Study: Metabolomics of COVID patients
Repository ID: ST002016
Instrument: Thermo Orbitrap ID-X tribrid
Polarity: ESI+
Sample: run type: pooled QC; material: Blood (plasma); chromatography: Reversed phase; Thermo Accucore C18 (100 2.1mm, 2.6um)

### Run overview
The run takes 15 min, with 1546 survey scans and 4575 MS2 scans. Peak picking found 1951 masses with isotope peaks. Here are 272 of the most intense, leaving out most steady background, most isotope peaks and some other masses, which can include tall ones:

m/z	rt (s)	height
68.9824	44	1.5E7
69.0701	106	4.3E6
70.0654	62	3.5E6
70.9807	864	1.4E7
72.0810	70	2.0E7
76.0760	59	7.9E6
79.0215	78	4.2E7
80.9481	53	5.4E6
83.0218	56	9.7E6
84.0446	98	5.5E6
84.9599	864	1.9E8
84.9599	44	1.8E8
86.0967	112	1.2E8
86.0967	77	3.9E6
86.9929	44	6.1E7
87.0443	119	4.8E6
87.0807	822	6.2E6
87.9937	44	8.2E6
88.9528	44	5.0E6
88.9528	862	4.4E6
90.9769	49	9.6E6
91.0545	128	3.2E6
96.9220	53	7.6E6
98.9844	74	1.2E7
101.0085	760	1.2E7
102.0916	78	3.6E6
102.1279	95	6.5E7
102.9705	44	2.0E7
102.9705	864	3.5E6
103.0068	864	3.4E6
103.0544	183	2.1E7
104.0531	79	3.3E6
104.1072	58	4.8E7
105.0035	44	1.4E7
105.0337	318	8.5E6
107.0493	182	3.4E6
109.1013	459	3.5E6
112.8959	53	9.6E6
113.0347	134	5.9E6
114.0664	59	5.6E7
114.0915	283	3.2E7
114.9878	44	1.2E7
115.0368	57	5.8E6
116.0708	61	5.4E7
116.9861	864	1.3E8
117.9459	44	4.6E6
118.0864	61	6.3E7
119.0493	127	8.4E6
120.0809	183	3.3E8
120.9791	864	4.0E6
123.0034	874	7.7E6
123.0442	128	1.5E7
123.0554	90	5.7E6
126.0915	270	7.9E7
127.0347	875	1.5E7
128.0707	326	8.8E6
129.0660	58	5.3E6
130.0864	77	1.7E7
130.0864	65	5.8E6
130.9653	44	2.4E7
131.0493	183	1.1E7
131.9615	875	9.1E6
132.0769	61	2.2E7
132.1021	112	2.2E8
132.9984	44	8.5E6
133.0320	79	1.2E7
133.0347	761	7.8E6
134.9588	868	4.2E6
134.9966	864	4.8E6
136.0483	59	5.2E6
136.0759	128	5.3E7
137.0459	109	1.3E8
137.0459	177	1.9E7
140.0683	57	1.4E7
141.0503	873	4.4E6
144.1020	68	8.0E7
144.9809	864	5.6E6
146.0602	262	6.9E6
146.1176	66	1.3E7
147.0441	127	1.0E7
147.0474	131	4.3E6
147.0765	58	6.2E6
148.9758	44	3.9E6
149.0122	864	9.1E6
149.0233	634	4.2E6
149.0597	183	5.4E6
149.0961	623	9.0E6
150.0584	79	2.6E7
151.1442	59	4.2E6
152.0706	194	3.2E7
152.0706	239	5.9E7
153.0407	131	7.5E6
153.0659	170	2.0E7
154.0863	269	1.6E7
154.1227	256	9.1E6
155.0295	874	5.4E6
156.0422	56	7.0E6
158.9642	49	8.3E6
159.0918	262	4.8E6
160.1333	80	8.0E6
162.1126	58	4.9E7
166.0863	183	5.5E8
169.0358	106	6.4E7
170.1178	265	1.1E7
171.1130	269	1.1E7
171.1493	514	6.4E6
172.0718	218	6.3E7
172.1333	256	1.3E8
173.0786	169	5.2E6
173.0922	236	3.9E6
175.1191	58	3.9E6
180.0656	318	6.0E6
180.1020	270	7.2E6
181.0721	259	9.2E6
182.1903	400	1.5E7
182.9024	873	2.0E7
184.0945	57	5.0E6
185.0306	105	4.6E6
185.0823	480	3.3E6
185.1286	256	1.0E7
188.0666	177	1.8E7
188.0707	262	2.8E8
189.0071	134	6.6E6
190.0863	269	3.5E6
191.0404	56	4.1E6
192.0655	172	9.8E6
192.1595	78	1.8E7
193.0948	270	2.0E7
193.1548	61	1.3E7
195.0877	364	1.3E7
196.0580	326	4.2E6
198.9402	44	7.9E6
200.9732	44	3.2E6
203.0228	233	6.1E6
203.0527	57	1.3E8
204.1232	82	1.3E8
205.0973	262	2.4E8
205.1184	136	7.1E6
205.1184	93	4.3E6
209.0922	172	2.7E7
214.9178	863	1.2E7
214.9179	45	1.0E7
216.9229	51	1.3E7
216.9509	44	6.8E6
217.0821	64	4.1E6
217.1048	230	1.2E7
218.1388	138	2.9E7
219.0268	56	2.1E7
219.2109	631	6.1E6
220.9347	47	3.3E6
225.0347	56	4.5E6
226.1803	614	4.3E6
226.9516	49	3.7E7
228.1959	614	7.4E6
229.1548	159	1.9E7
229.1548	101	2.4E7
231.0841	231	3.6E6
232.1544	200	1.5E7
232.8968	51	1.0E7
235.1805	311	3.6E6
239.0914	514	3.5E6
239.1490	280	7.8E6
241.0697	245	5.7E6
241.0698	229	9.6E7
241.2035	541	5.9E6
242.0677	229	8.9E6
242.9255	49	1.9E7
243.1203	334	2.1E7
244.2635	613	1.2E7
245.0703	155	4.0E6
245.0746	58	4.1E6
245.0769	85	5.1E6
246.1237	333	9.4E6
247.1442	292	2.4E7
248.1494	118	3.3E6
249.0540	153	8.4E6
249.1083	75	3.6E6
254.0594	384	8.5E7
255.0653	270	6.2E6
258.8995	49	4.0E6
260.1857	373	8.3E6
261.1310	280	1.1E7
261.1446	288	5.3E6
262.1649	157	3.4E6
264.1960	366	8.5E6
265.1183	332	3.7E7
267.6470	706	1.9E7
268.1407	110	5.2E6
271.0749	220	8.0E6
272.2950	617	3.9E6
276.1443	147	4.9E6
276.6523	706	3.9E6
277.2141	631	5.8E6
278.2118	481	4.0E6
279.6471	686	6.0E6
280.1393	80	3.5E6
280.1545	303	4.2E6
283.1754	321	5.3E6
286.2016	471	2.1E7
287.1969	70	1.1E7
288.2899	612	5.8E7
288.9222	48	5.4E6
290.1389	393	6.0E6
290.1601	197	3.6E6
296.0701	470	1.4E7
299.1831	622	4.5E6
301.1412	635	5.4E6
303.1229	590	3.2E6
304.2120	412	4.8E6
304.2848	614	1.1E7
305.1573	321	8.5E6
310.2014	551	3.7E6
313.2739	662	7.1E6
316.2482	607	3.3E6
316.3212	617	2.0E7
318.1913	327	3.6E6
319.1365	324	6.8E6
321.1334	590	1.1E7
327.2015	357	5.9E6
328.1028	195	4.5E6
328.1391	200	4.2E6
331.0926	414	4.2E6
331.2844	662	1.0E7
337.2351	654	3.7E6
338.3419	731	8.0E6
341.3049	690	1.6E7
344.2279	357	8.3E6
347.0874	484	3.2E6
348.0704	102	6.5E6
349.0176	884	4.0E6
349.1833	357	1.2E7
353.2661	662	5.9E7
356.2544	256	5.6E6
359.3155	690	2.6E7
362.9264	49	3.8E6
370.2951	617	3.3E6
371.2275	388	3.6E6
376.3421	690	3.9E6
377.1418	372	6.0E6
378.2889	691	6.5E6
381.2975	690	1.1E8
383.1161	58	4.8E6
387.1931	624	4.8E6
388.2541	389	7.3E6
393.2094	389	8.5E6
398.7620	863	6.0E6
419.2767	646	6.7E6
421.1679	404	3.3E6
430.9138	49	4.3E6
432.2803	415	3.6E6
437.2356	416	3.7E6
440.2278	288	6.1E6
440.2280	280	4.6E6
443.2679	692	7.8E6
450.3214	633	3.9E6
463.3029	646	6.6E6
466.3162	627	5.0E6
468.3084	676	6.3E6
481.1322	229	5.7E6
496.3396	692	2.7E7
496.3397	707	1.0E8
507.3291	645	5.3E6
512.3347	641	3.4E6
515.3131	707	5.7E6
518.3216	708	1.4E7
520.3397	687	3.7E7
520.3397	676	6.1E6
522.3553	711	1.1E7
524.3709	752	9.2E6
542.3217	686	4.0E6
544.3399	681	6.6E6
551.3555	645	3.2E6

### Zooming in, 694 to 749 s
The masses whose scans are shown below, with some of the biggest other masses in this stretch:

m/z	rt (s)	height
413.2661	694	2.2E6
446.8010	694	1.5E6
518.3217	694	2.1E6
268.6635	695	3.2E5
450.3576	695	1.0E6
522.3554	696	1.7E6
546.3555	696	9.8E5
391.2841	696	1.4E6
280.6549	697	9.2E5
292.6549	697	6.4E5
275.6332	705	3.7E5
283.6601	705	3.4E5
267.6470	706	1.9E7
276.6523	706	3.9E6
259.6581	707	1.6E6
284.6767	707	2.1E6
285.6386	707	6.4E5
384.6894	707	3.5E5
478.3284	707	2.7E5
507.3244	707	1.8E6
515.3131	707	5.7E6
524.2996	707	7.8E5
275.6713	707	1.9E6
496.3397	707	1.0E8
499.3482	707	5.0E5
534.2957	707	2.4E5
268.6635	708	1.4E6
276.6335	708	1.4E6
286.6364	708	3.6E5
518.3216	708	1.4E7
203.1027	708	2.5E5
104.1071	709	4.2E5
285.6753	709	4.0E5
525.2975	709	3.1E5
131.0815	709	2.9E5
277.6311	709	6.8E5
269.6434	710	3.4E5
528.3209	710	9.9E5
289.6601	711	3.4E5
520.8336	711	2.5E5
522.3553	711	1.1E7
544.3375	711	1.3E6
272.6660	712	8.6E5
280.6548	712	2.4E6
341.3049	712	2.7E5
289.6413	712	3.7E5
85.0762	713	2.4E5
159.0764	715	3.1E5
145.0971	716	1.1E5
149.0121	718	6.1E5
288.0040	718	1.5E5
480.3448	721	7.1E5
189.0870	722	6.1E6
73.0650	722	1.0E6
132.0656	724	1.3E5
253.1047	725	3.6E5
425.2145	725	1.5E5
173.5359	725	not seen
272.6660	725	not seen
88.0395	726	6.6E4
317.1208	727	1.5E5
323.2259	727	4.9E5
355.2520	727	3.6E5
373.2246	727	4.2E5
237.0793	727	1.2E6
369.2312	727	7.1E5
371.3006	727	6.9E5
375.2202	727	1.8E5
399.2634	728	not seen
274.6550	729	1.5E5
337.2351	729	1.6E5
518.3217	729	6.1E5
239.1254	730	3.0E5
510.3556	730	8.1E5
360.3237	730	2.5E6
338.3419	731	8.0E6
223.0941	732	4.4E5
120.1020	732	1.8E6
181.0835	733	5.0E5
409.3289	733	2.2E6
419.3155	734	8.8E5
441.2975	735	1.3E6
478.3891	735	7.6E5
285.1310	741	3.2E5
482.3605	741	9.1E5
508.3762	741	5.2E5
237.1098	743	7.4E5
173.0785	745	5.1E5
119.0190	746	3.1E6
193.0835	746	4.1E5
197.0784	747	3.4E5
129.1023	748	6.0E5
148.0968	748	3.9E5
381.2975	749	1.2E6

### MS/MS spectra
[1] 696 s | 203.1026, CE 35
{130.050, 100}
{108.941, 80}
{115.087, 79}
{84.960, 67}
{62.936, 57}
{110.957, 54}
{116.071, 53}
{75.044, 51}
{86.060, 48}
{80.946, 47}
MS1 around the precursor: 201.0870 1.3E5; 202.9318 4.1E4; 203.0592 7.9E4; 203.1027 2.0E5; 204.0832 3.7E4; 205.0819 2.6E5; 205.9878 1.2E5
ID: Best ion formula, uncertain: C8H15N2O4+. The call may need more than this one scan.
Peak assignments: 130.050 C5H8NO3+ (loss of C3H7NO); 116.071 C5H10NO2+ (loss of C3H5NO2); 115.087 C5H11N2O+ (loss of C3H4O3); 86.060 C4H8NO+; 75.044 C3H7O2+

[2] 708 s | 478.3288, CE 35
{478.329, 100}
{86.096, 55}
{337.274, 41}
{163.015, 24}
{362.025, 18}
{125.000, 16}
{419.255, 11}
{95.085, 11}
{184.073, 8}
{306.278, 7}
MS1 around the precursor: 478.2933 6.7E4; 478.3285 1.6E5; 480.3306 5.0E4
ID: Composition C24H49NO6P+; not identified further.
Peak assignments: 478.329 C24H49NO6P+ precursor; 419.255 C21H40O6P+ (loss of C3H9N); 337.274 C21H37O3+; 306.278 C20H36NO+; 184.073 C5H15NO4P+; 163.015 C5H8O4P+; 125.000 C2H6O4P+; 95.085 C7H11+; 86.096 C5H12N+

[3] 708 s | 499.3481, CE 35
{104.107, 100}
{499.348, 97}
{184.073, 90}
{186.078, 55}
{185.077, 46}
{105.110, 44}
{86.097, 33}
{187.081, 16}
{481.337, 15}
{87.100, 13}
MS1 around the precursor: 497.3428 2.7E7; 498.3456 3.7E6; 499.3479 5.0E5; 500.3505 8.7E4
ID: Losses from the precursor: H2O to 481.337. By mass alone: 104.107 C5H14NO+, 86.097 C5H12N+. Formula: undetermined. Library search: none.

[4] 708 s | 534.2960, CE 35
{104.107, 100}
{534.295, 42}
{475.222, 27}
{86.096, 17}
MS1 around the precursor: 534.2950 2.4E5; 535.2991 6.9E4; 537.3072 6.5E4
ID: Probably LPC 16:0, C24H50NO7P, as [M+K]+.
Peak assignments: 534.295 C24H50KNO7P+ precursor; 475.222 C21H41KO7P+ (loss of C3H9N); 104.107 C5H14NO+; 86.096 C5H12N+

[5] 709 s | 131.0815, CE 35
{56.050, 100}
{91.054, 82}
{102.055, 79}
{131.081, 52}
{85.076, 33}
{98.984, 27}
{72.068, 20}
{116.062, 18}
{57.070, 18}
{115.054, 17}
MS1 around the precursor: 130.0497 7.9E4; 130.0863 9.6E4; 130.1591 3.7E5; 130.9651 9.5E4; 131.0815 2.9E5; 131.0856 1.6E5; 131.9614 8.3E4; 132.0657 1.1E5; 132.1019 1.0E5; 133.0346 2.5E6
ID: Likely formula C5H10N2O2 ([M+H]+, ion C5H11N2O2+).
Ranked candidates for C5H10N2O2 [M+H]+: 2-imidazolidin-1-ylacetic acid, O=C(O)CN1CCNC1, p=33%; piperazine-2-carboxylic acid, O=C(O)C1CNCCN1, p=7%; something else, p=60%
Peak assignments: 131.081 C5H11N2O2+ precursor; 102.055 C4H8NO2+ (loss of CH3N); 85.076 C4H9N2+ (loss of CH2O2); 57.070 C4H9+ (loss of CH2N2O2); 56.050 C3H6N+ (loss of C2H5NO2)

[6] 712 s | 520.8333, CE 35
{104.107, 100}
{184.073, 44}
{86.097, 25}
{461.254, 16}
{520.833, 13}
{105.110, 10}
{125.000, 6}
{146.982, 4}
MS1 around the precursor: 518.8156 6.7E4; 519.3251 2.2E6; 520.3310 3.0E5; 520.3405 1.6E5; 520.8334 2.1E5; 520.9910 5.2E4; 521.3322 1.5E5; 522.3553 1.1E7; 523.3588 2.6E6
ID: By mass alone: 104.107 C5H14NO+, 86.097 C5H12N+. Formula: undetermined. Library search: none. The spectrum may be mixed.

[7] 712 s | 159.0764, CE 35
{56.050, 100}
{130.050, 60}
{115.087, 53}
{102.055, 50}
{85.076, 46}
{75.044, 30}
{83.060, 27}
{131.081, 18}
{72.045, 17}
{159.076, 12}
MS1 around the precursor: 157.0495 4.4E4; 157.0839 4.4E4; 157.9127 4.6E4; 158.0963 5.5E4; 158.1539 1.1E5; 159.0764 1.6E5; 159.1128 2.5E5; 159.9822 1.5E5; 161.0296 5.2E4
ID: Composition C6H11N2O3+; not identified further.
Peak assignments: 159.076 C6H11N2O3+ precursor; 131.081 C5H11N2O2+ (loss of CO); 130.050 C5H8NO3+ (loss of CH3N); 115.087 C5H11N2O+ (loss of CO2); 102.055 C4H8NO2+ (loss of C2H3NO); 85.076 C4H9N2+ (loss of C2H2O3); 83.060 C4H7N2+ (loss of C2H4O3); 75.044 C3H7O2+ (loss of C3H4N2O); 72.045 C3H6NO+ (loss of C3H5NO2); 56.050 C3H6N+

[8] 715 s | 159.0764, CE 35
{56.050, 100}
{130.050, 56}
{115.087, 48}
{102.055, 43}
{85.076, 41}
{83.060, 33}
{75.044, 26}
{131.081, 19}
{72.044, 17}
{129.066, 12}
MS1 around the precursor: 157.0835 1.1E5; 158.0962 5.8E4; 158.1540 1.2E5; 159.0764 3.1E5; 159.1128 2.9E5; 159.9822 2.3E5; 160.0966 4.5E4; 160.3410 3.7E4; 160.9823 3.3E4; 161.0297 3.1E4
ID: Composition C6H11N2O3+; not identified further.
Peak assignments: 131.081 C5H11N2O2+ (loss of CO); 130.050 C5H8NO3+ (loss of CH3N); 129.066 C5H9N2O2+ (loss of CH2O); 115.087 C5H11N2O+ (loss of CO2); 102.055 C4H8NO2+ (loss of C2H3NO); 85.076 C4H9N2+ (loss of C2H2O3); 83.060 C4H7N2+ (loss of C2H4O3); 75.044 C3H7O2+ (loss of C3H4N2O); 72.044 C3H6NO+ (loss of C3H5NO2); 56.050 C3H6N+

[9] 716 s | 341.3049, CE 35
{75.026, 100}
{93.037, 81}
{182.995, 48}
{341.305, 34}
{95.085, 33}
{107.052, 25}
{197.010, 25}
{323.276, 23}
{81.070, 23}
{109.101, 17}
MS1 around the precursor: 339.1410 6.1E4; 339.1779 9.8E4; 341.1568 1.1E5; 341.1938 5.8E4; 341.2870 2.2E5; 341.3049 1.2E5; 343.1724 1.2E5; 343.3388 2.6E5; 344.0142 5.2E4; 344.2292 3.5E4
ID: Best ion formula, uncertain: C21H41O3+. This ion alone may not settle the call. Much of the strong signal is not assigned to this ion. The spectrum may be mixed.

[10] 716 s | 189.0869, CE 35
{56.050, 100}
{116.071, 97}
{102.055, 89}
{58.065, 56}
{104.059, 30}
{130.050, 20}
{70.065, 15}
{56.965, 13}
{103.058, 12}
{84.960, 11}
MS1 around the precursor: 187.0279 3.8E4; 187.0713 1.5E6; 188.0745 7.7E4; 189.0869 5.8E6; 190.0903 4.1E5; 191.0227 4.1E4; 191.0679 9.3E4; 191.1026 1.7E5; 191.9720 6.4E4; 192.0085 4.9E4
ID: Composition C7H13N2O4+; not identified further.
Peak assignments: 130.050 C5H8NO3+ (loss of C2H5NO); 116.071 C5H10NO2+ (loss of C2H3NO2); 102.055 C4H8NO2+ (loss of C3H5NO2); 70.065 C4H8N+; 58.065 C3H8N+; 56.050 C3H6N+

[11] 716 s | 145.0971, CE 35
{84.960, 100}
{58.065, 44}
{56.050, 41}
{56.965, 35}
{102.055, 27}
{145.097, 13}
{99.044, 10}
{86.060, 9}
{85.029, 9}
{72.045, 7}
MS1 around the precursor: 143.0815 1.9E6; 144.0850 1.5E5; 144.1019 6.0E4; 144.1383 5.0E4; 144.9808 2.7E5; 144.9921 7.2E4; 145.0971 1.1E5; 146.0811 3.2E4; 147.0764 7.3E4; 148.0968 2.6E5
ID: Likely formula C6H12N2O2 ([M+H]+, ion C6H13N2O2+). Much of the strong signal is not assigned to this ion. The spectrum may be mixed.

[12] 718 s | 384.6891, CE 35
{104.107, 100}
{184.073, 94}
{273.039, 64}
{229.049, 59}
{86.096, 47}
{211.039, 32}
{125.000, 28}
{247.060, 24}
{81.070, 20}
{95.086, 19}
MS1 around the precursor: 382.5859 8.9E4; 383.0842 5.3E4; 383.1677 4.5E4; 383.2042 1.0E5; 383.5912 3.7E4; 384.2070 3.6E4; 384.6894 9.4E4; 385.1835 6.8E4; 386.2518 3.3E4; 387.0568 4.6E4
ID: By mass alone: 104.107 C5H14NO+, 95.086 C7H11+, 86.096 C5H12N+, 81.070 C6H9+. Formula: undetermined. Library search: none. The spectrum may be mixed.

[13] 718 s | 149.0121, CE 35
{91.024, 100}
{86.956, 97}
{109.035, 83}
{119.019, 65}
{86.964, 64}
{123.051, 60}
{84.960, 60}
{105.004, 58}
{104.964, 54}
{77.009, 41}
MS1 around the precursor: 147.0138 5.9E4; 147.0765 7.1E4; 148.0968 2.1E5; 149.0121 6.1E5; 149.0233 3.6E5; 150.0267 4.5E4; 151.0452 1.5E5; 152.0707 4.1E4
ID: Formula: undetermined. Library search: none.

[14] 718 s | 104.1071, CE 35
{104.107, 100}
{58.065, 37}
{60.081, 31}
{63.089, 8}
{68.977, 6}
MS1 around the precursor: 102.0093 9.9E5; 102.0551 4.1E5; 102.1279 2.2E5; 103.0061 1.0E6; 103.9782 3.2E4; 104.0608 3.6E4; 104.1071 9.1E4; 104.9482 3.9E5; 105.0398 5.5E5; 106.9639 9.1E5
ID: Likely Choline, C[N+](C)(C)CCO (C5H14NO, [M]+).
Ranked candidates for C5H14NO [M]+: Choline, C[N+](C)(C)CCO, p=85%; something else, p=15%
Peak assignments: 104.107 C5H14NO+ precursor; 60.081 C3H10N+ protonated trimethylamine; 58.065 C3H8N+ dimethyliminium

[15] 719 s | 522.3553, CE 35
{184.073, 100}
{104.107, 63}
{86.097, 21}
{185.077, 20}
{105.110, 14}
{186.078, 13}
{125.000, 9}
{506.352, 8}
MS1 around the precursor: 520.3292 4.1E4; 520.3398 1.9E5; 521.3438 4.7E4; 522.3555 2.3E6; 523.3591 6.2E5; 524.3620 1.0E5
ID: [M+H]+ of LPC 18:1, C26H52NO7P (rule-based lipid annotation). The chain is known only by its carbons and double bonds.
Peak assignments: 184.073 C5H15NO4P+; 125.000 C2H6O4P+; 104.107 C5H14NO+; 86.097 C5H12N+

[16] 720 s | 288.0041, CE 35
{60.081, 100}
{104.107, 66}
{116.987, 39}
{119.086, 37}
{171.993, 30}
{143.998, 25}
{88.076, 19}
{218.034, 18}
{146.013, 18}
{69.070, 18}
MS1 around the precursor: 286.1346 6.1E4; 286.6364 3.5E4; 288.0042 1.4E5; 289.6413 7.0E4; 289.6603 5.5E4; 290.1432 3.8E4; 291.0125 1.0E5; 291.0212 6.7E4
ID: By mass alone: 69.070 C5H9+, 60.081 C3H10N+. Formula: undetermined. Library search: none.

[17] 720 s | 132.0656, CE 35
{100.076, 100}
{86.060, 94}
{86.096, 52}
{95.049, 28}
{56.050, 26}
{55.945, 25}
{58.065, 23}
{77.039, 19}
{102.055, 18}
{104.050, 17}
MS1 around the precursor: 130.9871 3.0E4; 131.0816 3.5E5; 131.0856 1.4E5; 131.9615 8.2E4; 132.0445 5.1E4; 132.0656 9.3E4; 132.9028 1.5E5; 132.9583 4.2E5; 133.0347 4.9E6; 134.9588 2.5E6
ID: Composition C5H10NO3+; not identified further. May be an in-source fragment. The spectrum may be mixed.

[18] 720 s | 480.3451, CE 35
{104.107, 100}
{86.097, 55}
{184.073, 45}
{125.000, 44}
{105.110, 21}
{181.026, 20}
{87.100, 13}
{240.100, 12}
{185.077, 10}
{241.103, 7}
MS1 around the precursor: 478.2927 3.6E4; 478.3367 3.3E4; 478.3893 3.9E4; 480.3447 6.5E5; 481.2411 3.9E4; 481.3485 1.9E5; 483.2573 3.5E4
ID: Composition C24H51NO6P+; not identified further.
Peak assignments: 240.100 C8H19NO5P+; 184.073 C5H15NO4P+; 181.026 C5H10O5P+; 125.000 C2H6O4P+; 104.107 C5H14NO+; 86.097 C5H12N+

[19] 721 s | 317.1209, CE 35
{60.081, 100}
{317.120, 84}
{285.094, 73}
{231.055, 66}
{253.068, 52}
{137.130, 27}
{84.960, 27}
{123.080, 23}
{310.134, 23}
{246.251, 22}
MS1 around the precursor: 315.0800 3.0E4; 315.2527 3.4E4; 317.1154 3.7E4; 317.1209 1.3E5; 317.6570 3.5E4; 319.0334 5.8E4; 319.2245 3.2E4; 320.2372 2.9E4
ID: Losses from the precursor: CH4O to 285.094. By mass alone: 123.080 C8H11O+, 60.081 C3H10N+. Formula: undetermined. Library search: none.

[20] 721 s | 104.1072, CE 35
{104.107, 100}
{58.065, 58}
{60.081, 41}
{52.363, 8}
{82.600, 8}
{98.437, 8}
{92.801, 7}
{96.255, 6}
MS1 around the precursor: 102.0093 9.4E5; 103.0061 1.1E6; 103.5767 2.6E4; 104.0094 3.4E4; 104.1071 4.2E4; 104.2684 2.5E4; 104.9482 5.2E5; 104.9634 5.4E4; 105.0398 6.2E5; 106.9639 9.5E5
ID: Composition C5H14NO+; not identified further. The spectrum may be mixed.
Peak assignments: 104.107 C5H14NO+ precursor; 60.081 C3H10N+ (loss of C2H4O); 58.065 C3H8N+ (loss of C2H6O)

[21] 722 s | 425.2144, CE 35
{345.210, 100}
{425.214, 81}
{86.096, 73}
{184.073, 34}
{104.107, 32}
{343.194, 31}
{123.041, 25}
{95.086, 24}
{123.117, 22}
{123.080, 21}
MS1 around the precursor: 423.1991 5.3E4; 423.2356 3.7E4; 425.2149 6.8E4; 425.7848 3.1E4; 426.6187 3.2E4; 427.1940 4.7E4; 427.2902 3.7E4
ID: By mass alone: 123.117 C9H15+, 123.080 C8H11O+, 104.107 C5H14NO+, 95.086 C7H11+, 86.096 C5H12N+. Formula: undetermined. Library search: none.

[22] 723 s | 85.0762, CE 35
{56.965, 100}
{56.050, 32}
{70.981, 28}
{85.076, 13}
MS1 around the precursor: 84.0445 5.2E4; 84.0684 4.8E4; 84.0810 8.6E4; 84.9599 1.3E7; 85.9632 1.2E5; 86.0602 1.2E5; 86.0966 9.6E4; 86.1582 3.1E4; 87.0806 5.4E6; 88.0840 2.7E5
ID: Composition C4H9N2+; not identified further. May be an in-source fragment. Much of the strong signal is not assigned to this ion. The spectrum may be mixed.

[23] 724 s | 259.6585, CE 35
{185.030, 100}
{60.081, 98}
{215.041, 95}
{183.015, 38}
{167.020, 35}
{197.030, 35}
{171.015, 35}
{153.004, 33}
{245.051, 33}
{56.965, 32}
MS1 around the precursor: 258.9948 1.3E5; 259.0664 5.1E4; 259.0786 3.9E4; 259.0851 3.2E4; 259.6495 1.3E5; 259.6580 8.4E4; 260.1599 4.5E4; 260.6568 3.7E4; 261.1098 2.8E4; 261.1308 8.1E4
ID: Formula: undetermined. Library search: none. The spectrum may be mixed.

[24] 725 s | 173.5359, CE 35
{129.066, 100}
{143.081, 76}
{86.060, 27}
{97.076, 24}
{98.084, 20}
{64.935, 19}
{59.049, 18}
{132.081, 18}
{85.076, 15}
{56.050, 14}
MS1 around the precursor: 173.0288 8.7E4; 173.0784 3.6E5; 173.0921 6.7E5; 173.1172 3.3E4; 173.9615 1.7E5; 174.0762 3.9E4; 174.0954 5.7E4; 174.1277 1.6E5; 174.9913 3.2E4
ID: Formula: undetermined. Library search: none.

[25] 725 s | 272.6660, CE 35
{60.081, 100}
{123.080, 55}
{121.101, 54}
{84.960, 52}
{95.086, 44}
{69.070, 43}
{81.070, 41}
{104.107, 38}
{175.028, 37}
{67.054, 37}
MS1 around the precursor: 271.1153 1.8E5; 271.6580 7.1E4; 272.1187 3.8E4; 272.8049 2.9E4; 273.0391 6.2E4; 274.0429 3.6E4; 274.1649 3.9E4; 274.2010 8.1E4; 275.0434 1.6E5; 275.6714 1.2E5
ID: By mass alone: 69.070 C5H9+, 67.054 C5H7+, 60.081 C3H10N+. Formula: undetermined. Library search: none.

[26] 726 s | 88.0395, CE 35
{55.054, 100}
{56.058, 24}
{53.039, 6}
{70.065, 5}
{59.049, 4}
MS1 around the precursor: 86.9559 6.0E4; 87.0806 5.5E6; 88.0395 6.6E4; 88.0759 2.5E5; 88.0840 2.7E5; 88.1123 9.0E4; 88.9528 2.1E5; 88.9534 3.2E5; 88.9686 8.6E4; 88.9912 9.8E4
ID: Best ion formula, uncertain: C3H6NO2+. The call may need more than this one scan. Much of the strong signal is not assigned to this ion. The spectrum may be mixed.

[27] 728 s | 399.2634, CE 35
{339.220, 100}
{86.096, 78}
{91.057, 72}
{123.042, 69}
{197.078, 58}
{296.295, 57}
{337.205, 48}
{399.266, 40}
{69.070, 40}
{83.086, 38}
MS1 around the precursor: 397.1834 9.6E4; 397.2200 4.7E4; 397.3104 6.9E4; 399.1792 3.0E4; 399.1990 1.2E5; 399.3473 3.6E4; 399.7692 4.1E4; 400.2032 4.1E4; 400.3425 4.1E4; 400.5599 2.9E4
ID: By mass alone: 86.096 C5H12N+, 83.086 C6H11+, 69.070 C5H9+. Formula: undetermined. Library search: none.

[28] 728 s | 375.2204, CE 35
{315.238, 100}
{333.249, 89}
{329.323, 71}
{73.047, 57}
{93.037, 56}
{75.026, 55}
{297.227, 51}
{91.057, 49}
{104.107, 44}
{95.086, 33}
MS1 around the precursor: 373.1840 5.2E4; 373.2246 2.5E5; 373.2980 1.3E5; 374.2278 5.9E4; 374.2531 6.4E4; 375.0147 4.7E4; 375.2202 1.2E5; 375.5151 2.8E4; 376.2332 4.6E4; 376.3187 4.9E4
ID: By mass alone: 104.107 C5H14NO+, 95.086 C7H11+. Formula: undetermined. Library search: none.

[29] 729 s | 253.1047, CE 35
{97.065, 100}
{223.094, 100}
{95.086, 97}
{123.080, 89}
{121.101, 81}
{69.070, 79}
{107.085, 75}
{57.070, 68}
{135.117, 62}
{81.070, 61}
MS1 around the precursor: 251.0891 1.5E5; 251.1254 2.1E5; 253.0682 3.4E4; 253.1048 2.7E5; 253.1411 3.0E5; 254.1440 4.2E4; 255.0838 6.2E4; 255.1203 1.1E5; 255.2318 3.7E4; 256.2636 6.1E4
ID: Best ion formula, uncertain: C11H18NaO5+. The call may need more than this one scan. The spectrum may be mixed.
Peak assignments: 223.094 C10H16NaO4+ (loss of CH2O); 135.117 C10H15+; 123.080 C8H11O+; 121.101 C9H13+; 107.085 C8H11+; 97.065 C6H9O+; 95.086 C7H11+; 81.070 C6H9+; 69.070 C5H9+; 57.070 C4H9+

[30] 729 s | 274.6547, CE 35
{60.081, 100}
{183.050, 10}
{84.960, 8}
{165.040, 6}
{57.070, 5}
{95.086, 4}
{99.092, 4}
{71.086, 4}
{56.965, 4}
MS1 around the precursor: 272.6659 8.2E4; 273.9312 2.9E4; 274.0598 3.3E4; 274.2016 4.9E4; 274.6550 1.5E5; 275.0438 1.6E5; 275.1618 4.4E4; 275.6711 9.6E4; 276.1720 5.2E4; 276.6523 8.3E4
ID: By mass alone: 60.081 C3H10N+, 57.070 C4H9+. Formula: undetermined. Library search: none. The spectrum may be mixed.

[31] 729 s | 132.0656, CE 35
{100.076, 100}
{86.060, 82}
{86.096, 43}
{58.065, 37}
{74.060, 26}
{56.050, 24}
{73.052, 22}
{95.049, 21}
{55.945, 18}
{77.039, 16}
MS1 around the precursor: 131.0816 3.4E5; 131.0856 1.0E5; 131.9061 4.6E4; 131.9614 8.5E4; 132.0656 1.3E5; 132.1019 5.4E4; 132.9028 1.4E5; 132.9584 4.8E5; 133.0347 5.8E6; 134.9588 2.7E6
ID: Composition C5H10NO3+; not identified further. May be an in-source fragment. The spectrum may be mixed.

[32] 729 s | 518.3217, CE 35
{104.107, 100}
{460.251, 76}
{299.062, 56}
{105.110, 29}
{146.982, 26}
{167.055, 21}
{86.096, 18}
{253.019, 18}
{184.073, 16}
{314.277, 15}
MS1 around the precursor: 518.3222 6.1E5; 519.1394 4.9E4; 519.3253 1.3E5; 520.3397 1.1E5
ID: Lipid LPC 16:0 (C24H50NO7P, [M+Na]+); chains and positions are not fixed.

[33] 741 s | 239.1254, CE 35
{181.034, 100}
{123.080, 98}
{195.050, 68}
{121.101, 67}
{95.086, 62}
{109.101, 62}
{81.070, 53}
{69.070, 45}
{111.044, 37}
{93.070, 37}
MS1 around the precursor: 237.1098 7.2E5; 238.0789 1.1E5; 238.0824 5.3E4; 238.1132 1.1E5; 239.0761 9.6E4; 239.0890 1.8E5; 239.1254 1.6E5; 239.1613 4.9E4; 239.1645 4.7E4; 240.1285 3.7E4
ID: Best ion formula, uncertain: C11H20NaO4+. The call may need more than this one scan. The spectrum may be mixed.
Peak assignments: 123.080 C8H11O+; 121.101 C9H13+; 111.044 C6H7O2+; 109.101 C8H13+; 95.086 C7H11+; 93.070 C7H9+; 81.070 C6H9+; 69.070 C5H9+

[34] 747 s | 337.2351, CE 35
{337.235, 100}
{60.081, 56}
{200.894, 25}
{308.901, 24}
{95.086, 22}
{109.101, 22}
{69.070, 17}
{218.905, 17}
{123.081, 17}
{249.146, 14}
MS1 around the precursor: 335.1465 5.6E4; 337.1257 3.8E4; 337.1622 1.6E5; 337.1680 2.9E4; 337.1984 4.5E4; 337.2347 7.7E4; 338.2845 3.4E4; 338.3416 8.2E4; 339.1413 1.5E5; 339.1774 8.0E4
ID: By mass alone: 123.081 C8H11O+, 109.101 C8H13+, 95.086 C7H11+, 69.070 C5H9+, 60.081 C3H10N+. Formula: undetermined. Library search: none. The spectrum may be mixed.

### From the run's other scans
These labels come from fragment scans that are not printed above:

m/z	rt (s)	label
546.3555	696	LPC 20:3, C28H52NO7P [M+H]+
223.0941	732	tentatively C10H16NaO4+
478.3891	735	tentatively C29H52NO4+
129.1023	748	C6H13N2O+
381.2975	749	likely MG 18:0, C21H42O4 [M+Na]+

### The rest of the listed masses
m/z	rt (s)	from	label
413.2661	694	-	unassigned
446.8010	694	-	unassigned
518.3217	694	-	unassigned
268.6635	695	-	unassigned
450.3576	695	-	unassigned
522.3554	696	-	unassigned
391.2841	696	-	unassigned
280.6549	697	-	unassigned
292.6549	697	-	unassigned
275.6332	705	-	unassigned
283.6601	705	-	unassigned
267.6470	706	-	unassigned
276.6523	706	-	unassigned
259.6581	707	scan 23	unassigned
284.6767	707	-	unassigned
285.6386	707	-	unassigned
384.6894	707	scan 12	unassigned
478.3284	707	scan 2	C24H49NO6P+
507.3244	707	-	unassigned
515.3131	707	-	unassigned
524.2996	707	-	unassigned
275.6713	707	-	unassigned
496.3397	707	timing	probably [M+H]+ of the molecule that gives 534.2957 (likely LPC 16:0)
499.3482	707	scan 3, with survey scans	probably an isotope peak of 496.3397
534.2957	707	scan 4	likely LPC 16:0, C24H50NO7P [M+K]+
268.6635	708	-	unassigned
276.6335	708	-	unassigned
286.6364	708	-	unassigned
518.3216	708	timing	probably [M+Na]+ of the molecule that gives 534.2957 (likely LPC 16:0)
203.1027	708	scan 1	tentatively C8H15N2O4+
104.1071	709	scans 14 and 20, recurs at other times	likely Choline, C5H14NO [M]+ (perhaps background, or a peak's tail)
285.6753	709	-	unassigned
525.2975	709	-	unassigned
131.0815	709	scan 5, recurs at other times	probably C5H10N2O2 [M+H]+ (perhaps background, or a peak's tail)
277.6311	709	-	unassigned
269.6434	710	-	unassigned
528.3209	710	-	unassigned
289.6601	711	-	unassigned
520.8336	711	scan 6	unassigned
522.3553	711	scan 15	LPC 18:1, C26H52NO7P [M+H]+
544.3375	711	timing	probably [M+Na]+ of the molecule that gives 522.3553 (LPC 18:1)
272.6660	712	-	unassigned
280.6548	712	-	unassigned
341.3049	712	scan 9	tentatively C21H41O3+ (the spectrum may be mixed)
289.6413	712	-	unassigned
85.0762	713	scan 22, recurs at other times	probably C4H9N2+ (the spectrum may be mixed) (perhaps background, or a peak's tail)
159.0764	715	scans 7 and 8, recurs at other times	C6H11N2O3+ (perhaps background, or a peak's tail)
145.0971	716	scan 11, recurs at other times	probably C6H12N2O2 [M+H]+ (the spectrum may be mixed) (perhaps background, or a peak's tail)
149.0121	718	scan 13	unassigned
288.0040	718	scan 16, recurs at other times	unassigned (perhaps background, or a peak's tail)
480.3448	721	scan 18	C24H51NO6P+
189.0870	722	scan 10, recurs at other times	C7H13N2O4+ (perhaps background, or a peak's tail)
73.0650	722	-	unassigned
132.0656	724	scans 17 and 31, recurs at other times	probably C5H10NO3+ (the spectrum may be mixed) (perhaps background, or a peak's tail)
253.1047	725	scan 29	tentatively C11H18NaO5+ (the spectrum may be mixed)
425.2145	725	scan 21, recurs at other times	unassigned (perhaps background, or a peak's tail)
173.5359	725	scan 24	unassigned
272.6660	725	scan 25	unassigned
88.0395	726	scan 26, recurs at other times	tentatively C3H6NO2+ (the spectrum may be mixed) (perhaps background, or a peak's tail)
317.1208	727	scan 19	unassigned
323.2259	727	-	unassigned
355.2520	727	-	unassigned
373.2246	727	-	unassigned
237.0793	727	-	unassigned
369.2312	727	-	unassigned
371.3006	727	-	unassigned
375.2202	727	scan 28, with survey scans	probably an isotope peak of 373.2246
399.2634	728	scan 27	unassigned
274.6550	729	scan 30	unassigned
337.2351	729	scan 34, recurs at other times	unassigned (perhaps background, or a peak's tail)
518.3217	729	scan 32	likely LPC 16:0, C24H50NO7P [M+Na]+
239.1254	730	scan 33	tentatively C11H20NaO4+ (the spectrum may be mixed)
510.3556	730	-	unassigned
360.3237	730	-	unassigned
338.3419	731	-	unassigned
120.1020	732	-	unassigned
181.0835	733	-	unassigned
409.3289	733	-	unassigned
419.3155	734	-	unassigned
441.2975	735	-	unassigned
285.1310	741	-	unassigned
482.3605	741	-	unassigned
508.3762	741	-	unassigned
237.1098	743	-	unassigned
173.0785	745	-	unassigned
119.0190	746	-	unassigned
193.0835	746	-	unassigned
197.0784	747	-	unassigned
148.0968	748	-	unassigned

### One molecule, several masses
- At 707 s, 3 masses probably come from one molecule, likely LPC 16:0 (C24H50NO7P): 534.2957 [M+K]+, 496.3397 [M+H]+ and 518.3216 [M+Na]+.
- At 711 s, 2 masses probably come from one molecule, LPC 18:1 (C26H52NO7P): 522.3553 [M+H]+ and 544.3375 [M+Na]+.